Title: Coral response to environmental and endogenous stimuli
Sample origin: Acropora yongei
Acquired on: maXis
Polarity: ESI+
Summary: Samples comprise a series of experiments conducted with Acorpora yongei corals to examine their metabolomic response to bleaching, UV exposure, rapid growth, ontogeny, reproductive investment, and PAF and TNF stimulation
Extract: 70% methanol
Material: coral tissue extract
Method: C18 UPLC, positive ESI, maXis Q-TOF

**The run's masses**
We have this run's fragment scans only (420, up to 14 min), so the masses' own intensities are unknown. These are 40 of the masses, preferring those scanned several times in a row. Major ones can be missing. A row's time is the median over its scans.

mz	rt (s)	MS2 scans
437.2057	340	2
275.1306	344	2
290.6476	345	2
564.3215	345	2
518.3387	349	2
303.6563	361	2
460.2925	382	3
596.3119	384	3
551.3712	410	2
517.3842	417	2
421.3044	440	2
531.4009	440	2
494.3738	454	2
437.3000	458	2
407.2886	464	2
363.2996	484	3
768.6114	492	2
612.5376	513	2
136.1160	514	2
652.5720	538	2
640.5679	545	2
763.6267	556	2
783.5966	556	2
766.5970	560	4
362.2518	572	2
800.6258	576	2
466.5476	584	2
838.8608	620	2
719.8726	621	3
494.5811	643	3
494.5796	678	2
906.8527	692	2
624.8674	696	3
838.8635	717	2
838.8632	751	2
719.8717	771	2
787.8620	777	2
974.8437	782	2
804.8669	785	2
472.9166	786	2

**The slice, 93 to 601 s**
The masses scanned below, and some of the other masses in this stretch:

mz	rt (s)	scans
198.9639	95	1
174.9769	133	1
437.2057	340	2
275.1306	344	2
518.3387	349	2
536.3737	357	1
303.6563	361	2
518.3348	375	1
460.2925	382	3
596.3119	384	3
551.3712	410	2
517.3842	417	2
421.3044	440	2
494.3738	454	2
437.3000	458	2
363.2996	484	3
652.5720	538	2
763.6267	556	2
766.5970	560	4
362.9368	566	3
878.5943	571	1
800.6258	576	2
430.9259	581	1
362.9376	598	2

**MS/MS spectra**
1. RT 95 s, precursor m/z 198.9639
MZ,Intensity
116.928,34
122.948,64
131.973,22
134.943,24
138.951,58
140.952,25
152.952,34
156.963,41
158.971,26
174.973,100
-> Likely inorganic or metal-containing ion. A better scan would help confirm this.

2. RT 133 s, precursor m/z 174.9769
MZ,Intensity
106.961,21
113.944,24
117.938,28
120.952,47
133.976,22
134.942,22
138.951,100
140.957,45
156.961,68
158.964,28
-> Likely inorganic or metal-containing ion. A better scan would help confirm this.

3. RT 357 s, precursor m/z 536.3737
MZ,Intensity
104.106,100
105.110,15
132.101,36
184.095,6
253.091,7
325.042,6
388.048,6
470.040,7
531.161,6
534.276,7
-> A weak lead: LPC 19:1, C27H54NO7P, [M+H]+.
Peaks:
- 104.106 C5H14NO+
- 132.101 C6H14NO2+
- 184.095 C9H14NO3+

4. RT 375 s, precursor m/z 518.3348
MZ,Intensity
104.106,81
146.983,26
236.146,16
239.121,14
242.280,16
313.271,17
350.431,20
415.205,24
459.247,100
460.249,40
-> Best ion formula, uncertain: C23H52NO9S+. The call may need more than this one scan.

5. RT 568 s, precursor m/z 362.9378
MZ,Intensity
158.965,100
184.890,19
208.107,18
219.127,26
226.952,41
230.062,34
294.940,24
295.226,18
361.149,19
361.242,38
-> Likely inorganic or metal-containing ion. A better scan would help confirm this.

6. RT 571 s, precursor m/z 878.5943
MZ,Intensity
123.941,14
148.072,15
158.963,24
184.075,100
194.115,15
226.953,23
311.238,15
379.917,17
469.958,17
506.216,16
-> Best ion formula, uncertain: C47H86NNaO10P+. This ion alone may not settle the call. Some main peaks are unassigned, so the spectrum may be mixed.

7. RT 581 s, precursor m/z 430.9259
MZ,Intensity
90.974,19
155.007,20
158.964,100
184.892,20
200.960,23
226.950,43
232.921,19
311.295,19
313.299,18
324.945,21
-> Likely inorganic or metal-containing ion. A better scan would help confirm this.

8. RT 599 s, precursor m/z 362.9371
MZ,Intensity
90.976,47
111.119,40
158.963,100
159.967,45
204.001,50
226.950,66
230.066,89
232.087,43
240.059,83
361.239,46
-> Likely inorganic or metal-containing ion. A better scan would help confirm this.

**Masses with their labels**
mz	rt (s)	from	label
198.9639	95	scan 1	probably an inorganic or metal-containing ion
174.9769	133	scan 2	probably an inorganic or metal-containing ion
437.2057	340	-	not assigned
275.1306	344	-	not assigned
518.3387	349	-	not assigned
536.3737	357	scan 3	tentatively LPC 19:1, C27H54NO7P [M+H]+
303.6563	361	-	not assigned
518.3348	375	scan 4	tentatively C23H52NO9S+
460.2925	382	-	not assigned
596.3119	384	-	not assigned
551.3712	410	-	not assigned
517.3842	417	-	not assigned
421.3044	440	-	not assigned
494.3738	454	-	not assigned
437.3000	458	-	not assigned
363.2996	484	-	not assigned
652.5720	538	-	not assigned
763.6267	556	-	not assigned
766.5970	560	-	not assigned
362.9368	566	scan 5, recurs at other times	probably an inorganic or metal-containing ion (perhaps background, or a peak's tail)
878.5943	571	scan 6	tentatively C47H86NNaO10P+ (the spectrum may be mixed)
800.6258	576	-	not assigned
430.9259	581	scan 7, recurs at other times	probably an inorganic or metal-containing ion (perhaps background, or a peak's tail)
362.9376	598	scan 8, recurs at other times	probably an inorganic or metal-containing ion (perhaps background, or a peak's tail)